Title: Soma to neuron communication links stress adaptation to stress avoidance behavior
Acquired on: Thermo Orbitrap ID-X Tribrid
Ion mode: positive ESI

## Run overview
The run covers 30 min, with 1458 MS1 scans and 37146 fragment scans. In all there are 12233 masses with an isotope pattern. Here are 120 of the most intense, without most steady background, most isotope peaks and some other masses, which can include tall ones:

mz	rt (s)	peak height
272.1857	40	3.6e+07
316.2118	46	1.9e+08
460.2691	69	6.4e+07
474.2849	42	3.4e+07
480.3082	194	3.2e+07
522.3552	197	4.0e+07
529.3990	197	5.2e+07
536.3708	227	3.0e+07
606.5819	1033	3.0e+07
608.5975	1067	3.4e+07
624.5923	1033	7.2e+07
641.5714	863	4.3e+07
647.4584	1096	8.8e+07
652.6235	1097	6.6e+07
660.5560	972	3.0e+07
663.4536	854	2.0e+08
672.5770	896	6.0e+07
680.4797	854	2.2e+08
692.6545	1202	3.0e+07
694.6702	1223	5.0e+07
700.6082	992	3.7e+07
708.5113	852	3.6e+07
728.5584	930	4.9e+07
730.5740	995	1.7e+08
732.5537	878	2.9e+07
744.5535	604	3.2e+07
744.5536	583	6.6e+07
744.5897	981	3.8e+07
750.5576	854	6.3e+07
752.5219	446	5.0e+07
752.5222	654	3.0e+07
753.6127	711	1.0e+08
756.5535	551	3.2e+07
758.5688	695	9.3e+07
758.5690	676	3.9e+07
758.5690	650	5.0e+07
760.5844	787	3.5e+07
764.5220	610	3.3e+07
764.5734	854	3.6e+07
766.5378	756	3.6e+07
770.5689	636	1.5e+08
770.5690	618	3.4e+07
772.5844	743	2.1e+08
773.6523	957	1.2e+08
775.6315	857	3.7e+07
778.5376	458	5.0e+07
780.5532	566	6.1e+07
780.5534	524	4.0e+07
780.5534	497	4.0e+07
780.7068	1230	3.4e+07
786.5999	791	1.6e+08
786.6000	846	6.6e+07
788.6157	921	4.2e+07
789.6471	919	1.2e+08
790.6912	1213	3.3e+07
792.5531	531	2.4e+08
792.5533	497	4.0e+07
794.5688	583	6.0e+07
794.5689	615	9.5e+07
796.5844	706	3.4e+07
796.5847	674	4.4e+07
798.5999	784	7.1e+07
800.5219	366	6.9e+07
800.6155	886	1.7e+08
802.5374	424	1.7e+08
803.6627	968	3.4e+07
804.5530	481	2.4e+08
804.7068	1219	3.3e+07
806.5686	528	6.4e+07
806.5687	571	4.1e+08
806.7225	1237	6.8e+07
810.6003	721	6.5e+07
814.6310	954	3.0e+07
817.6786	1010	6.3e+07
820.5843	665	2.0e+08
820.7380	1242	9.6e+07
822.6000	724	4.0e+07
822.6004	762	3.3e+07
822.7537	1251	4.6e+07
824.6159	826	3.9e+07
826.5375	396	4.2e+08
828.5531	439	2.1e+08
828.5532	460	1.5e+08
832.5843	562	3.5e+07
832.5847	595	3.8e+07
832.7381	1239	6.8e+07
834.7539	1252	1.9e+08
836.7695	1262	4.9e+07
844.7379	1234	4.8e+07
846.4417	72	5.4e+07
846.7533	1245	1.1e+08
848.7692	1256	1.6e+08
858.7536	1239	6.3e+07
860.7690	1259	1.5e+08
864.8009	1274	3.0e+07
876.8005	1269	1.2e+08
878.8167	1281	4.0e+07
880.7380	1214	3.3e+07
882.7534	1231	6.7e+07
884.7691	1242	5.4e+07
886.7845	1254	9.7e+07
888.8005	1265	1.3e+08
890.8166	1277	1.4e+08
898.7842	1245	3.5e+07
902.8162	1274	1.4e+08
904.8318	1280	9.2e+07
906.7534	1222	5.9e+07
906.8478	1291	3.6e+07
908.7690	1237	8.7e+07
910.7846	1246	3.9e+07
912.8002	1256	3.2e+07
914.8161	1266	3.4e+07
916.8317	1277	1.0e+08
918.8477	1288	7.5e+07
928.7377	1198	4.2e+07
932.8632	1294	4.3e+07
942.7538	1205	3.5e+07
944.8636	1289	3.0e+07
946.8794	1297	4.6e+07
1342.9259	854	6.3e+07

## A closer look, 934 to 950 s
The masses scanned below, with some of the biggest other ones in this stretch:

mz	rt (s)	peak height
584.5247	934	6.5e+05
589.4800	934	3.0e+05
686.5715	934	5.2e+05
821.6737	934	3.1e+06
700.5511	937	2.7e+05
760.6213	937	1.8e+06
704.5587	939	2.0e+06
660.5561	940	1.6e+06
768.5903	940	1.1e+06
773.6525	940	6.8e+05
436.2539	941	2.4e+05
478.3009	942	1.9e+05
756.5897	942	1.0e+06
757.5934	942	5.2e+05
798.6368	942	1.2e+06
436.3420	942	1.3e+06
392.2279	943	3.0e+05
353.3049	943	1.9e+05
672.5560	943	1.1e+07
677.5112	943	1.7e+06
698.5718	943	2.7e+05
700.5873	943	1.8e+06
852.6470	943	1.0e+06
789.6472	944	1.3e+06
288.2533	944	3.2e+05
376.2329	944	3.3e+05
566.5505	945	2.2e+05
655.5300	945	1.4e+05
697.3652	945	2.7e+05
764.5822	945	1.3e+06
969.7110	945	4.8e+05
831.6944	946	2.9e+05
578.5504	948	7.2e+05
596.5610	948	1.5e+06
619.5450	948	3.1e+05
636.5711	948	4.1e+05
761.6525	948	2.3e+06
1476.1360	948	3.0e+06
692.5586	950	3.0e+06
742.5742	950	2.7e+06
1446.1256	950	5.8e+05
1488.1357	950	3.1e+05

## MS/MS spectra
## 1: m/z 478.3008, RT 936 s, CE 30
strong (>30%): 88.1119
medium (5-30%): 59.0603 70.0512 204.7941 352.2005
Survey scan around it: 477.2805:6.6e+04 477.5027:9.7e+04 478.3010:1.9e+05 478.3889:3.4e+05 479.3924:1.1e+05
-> Small ions: 88.1119 C5H14N+, 59.0603 C2H7N2+. The spectrum may be mixed.

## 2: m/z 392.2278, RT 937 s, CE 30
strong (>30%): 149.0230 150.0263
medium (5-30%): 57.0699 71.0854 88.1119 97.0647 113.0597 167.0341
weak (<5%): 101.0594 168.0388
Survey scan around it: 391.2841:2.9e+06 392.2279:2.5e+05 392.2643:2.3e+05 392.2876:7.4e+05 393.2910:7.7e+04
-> Ion formula probably C18H34NO8+. The call may need more than this one scan. Estimated probability 0.73. The spectrum may be mixed.
Assigned peaks: 57.0699 C4H9+ | 71.0854 C5H11+ | 97.0647 C6H9O+ | 101.0594 C5H9O2+ | 113.0597 C6H9O2+ | 149.0230 C8H5O3+ | 167.0341 C8H7O4+

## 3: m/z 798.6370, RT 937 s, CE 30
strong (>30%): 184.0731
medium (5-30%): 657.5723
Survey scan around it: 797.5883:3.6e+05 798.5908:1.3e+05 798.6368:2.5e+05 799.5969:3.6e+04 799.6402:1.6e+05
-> ether phosphatidylcholine; PC O-38:3; C46H88NO7P; [M+H]+.
Assigned peaks: 184.0731 C5H15NO4P+

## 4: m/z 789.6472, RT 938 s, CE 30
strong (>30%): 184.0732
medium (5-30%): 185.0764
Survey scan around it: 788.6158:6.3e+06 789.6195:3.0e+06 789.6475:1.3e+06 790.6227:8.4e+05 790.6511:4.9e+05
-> Ion formula probably C44H90N2O7P+. Estimated probability 0.78. The spectrum may be mixed.
Assigned peaks: 184.0732 C5H15NO4P+

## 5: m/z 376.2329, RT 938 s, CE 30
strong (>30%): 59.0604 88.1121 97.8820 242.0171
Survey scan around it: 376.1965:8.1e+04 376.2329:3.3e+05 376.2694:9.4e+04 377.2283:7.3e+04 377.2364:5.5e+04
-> Ion formula probably C18H34NO7+. This scan alone may not settle the call. Much of the strong signal is not assigned to this ion.

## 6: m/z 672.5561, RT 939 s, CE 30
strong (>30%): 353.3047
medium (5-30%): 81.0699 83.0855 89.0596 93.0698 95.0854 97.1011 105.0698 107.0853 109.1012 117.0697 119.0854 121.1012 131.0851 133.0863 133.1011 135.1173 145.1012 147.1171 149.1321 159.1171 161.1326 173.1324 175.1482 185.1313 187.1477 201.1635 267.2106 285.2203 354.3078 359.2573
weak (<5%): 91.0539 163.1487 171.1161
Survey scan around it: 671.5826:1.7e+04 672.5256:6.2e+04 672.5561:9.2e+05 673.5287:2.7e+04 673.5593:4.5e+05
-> Ion formula probably C42H74NO5+.
Assigned peaks: 81.0699 C6H9+ | 83.0855 C6H11+ | 91.0539 C7H7+ | 93.0698 C7H9+ | 95.0854 C7H11+ | 97.1011 C7H13+ | 105.0698 C8H9+ | 107.0853 C8H11+ | 109.1012 C8H13+ | 117.0697 C9H9+ | 119.0854 C9H11+ | 121.1012 C9H13+ | 131.0851 C10H11+ | 133.1011 C10H13+ | 135.1173 C10H15+ | 145.1012 C11H13+ | 147.1171 C11H15+ | 149.1321 C11H17+ | 159.1171 C12H15+ | 161.1326 C12H17+ | 163.1487 C12H19+ | 171.1161 C13H15+ | 173.1324 C13H17+ | 175.1482 C13H19+ | 185.1313 C14H17+ | 187.1477 C14H19+ | 201.1635 C15H21+ | 267.2106 C20H27+ | 285.2203 C20H29O+ | 353.3047 C22H41O3+ | 359.2573 C23H35O3+

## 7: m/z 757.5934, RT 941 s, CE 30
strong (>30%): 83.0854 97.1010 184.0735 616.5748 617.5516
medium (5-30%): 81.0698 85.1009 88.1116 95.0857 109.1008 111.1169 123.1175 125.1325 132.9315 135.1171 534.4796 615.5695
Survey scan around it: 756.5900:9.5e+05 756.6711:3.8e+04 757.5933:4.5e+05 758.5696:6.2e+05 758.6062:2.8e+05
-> Ion formula probably C43H83NO7P+. What was isolated is the M+1 isotope of that ion. Estimated probability 0.73.

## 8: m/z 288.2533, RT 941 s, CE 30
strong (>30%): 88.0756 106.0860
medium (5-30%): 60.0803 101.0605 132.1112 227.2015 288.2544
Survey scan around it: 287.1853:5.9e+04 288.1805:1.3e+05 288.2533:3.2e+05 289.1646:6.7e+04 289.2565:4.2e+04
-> [M+H]+ of C16H33NO3: Lauryl diethanolamide, CCCCCCCCCCCC(=O)N(CCO)CCO, or an isomer much like it. Estimated probability 0.98. Likely class: Fatty Acyls.
Assigned peaks: 60.0803 C3H10N+ | 88.0756 C4H10NO+ | 101.0605 C5H9O2+ (loss of C11H25NO) | 106.0860 C4H12NO2+ (loss of C12H22O) | 288.2544 precursor
Possible structures for C16H33NO3 [M+H]+ (probability): Lauryl diethanolamide, CCCCCCCCCCCC(=O)N(CCO)CCO 16% | other 84%

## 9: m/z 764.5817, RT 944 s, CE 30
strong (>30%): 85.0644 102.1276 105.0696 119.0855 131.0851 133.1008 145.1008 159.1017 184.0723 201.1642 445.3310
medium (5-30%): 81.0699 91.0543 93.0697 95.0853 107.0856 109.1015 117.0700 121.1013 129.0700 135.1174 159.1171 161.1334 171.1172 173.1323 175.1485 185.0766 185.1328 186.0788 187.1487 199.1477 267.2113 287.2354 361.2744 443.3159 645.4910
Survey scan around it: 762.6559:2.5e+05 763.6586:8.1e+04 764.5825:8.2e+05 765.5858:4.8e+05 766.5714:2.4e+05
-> Small ions: 173.1323 C13H17+, 159.1017 C8H15O3+, 145.1008 C11H13+, 133.1008 C10H13+, 131.0851 C10H11+, 129.0700 C10H9+, 121.1013 C9H13+, 119.0855 C9H11+, 117.0700 C9H9+, 107.0856 C8H11+, 105.0696 C8H9+, 102.1276 C6H16N+, 95.0853 C7H11+, 93.0697 C7H9+, 91.0543 C7H7+, 85.0644 C5H9O+, 81.0699 C6H9+.

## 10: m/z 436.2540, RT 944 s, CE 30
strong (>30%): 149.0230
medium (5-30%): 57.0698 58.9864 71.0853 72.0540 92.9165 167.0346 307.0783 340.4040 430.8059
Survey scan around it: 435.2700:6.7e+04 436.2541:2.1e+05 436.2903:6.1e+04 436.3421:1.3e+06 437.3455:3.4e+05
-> Small ions: 71.0853 C5H11+, 57.0698 C4H9+. The spectrum may be mixed.

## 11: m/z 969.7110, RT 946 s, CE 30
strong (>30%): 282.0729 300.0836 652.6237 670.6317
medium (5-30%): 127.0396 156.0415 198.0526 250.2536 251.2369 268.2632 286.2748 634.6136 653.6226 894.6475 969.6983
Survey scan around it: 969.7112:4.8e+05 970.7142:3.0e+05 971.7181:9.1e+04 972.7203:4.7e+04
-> C50H102N2O13P+; most likely C50H101N2O13P as [M+H]+. No structure assigned. Estimated probability 0.83. Likely class: Sphingolipids.
Assigned peaks: 127.0396 C6H7O3+ | 156.0415 C3H11NO4P+ | 198.0526 C5H13NO5P+ | 251.2369 C17H31O+ | 268.2632 C17H34NO+ | 282.0729 C9H17NO7P+ | 300.0836 C9H19NO8P+ | 634.6136 C41H80NO3+ | 652.6237 C41H82NO4+ | 670.6317 C41H84NO5+ | 969.6983 precursor
Possible structures for C50H101N2O13P [M+H]+ (probability): PE-NMe-GlcCer 16:0(3OH,4OH,14Me)/24:0(2OH), CCCCCCCCCCCCCCCCCCCCCCC(O)C(=O)NC(COC1OC(COP(=O)(O)OCCNC)C(O)C(O)C1O)C(O)C(O)CCCCCCCCCCC(C)C 26% | other 74%

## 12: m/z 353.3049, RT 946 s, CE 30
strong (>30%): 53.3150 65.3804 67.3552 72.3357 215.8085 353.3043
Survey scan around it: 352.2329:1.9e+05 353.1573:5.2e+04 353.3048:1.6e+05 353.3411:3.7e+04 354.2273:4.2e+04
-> Appears at about the same time as scan 6, whose fragments include this mass, so it may be a piece formed before the scan. Without that clue: Ion formula probably C22H41O3+. This scan alone may not settle the call. Much of the strong signal is not assigned to this ion.

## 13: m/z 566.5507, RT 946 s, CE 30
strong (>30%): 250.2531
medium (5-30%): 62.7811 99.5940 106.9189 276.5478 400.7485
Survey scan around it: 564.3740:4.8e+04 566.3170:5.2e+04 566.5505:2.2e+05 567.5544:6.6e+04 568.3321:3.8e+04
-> Ion formula C36H72NO3+; adduct and structure open. Much of the strong signal is not assigned to this ion.

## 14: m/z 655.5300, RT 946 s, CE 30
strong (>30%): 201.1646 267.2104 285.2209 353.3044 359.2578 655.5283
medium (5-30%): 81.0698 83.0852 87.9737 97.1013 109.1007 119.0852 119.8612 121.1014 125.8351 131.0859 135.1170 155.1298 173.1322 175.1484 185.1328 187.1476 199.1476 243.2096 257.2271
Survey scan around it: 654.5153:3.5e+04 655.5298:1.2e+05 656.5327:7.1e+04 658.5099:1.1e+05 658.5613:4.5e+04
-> Elutes with scan 6, and the two masses fit one molecule, C42H70O5, as [M+NH4]+ there and [M+H]+ here. The ion is then C42H71O5+.
Assigned peaks: 81.0698 C6H9+ | 83.0852 C6H11+ | 97.1013 C7H13+ | 109.1007 C8H13+ | 119.0852 C9H11+ | 121.1014 C9H13+ | 131.0859 C10H11+ | 135.1170 C10H15+ | 173.1322 C13H17+ | 175.1484 C13H19+ | 185.1328 C14H17+ | 187.1476 C14H19+ | 199.1476 C15H19+ | 243.2096 C18H27+ | 267.2104 C20H27+ | 285.2209 C20H29O+ | 353.3044 C22H41O3+ | 359.2578 C23H35O3+ | 655.5283 precursor

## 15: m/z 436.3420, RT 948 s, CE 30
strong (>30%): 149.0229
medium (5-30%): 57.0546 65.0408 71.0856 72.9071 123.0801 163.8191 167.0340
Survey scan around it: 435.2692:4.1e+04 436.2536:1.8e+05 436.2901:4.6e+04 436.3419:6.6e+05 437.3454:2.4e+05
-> C26H46NO4+; most likely C26H42O4 as [M+NH4]+. No structure assigned. Estimated probability 0.91. Likely class: Benzene and substituted derivatives.
Assigned peaks: 71.0856 C5H11+ | 123.0801 C8H11O+ | 149.0229 C8H5O3+ | 167.0340 C8H7O4+
Possible structures for C26H42O4 [M+NH4]+ (probability): Dinonyl phthalate, CCCCCCCCCOC(=O)c1ccccc1C(=O)OCCCCCCCCC 11% | Octyl decyl phthalate, CCCCCCCCCCOC(=O)c1ccccc1C(=O)OCCCCCCCC 5% | 1-O-heptyl 2-O-undecyl benzene-1,2-dicarboxylate, CCCCCCCCCCCOC(=O)c1ccccc1C(=O)OCCCCCCC 4% | bis(2-ethylheptyl) benzene-1,2-dicarboxylate, CCCCCC(CC)COC(=O)c1ccccc1C(=O)OCC(CC)CCCCC 3% | other 77%

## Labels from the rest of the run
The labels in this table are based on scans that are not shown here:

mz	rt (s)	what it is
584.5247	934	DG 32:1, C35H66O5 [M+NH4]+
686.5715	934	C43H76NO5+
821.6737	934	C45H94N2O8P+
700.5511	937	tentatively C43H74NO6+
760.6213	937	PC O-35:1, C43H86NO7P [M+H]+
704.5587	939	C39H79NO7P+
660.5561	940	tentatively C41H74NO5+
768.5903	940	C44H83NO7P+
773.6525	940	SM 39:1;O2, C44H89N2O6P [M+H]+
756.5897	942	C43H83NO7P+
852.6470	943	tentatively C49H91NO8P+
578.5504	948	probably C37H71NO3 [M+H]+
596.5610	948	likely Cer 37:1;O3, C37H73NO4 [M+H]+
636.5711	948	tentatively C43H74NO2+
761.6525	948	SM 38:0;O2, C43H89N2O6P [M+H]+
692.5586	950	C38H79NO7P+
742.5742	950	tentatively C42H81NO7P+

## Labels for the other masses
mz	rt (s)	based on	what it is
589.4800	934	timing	probably [M+Na]+ of the molecule that gives 584.5247 (DG 32:1)
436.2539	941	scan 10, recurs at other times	not assigned (perhaps background, or a peak's tail)
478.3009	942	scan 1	not assigned
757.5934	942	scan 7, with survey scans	probably an isotope peak of 756.5897
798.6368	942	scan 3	PC O-38:3, C46H88NO7P [M+H]+
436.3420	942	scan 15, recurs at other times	probably C26H42O4 [M+NH4]+ (perhaps background, or a peak's tail)
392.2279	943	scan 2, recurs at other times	tentatively C18H34NO8+ (the spectrum may be mixed) (perhaps background, or a peak's tail)
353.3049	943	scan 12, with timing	C22H41O3+, probably an in-source fragment of the molecule that gives 672.5560 (tentatively C42H70O5)
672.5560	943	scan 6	tentatively C42H74NO5+, which with 655.5300, 677.5112 and 353.3049 fits [M+NH4]+ of C42H70O5
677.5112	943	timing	probably [M+Na]+ of the molecule that gives 672.5560 (tentatively C42H70O5)
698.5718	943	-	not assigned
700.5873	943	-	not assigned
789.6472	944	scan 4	tentatively C44H90N2O7P+ (the spectrum may be mixed)
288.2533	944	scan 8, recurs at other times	Lauryl diethanolamide or an isomer, C16H33NO3 [M+H]+, usually a lab contaminant (perhaps background, or a peak's tail)
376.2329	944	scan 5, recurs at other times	tentatively C18H34NO7+ (the spectrum may be mixed) (perhaps background, or a peak's tail)
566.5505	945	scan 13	probably C36H72NO3+ (the spectrum may be mixed)
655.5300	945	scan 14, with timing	probably [M+H]+ of the molecule that gives 672.5560 (tentatively C42H70O5)
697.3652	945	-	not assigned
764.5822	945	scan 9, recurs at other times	not assigned (perhaps background, or a peak's tail)
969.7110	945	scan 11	probably C50H101N2O13P [M+H]+
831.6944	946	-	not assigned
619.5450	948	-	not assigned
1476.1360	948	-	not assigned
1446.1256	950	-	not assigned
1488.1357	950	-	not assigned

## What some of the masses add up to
- At 934 s, 2 masses probably come from one molecule, DG 32:1 (C35H66O5): 584.5247 [M+NH4]+ and 589.4800 [M+Na]+.
- At 943 s, 4 masses probably come from one molecule, C42H70O5: 672.5560 [M+NH4]+, 655.5300 [M+H]+, 677.5112 [M+Na]+ and 353.3049 fragment.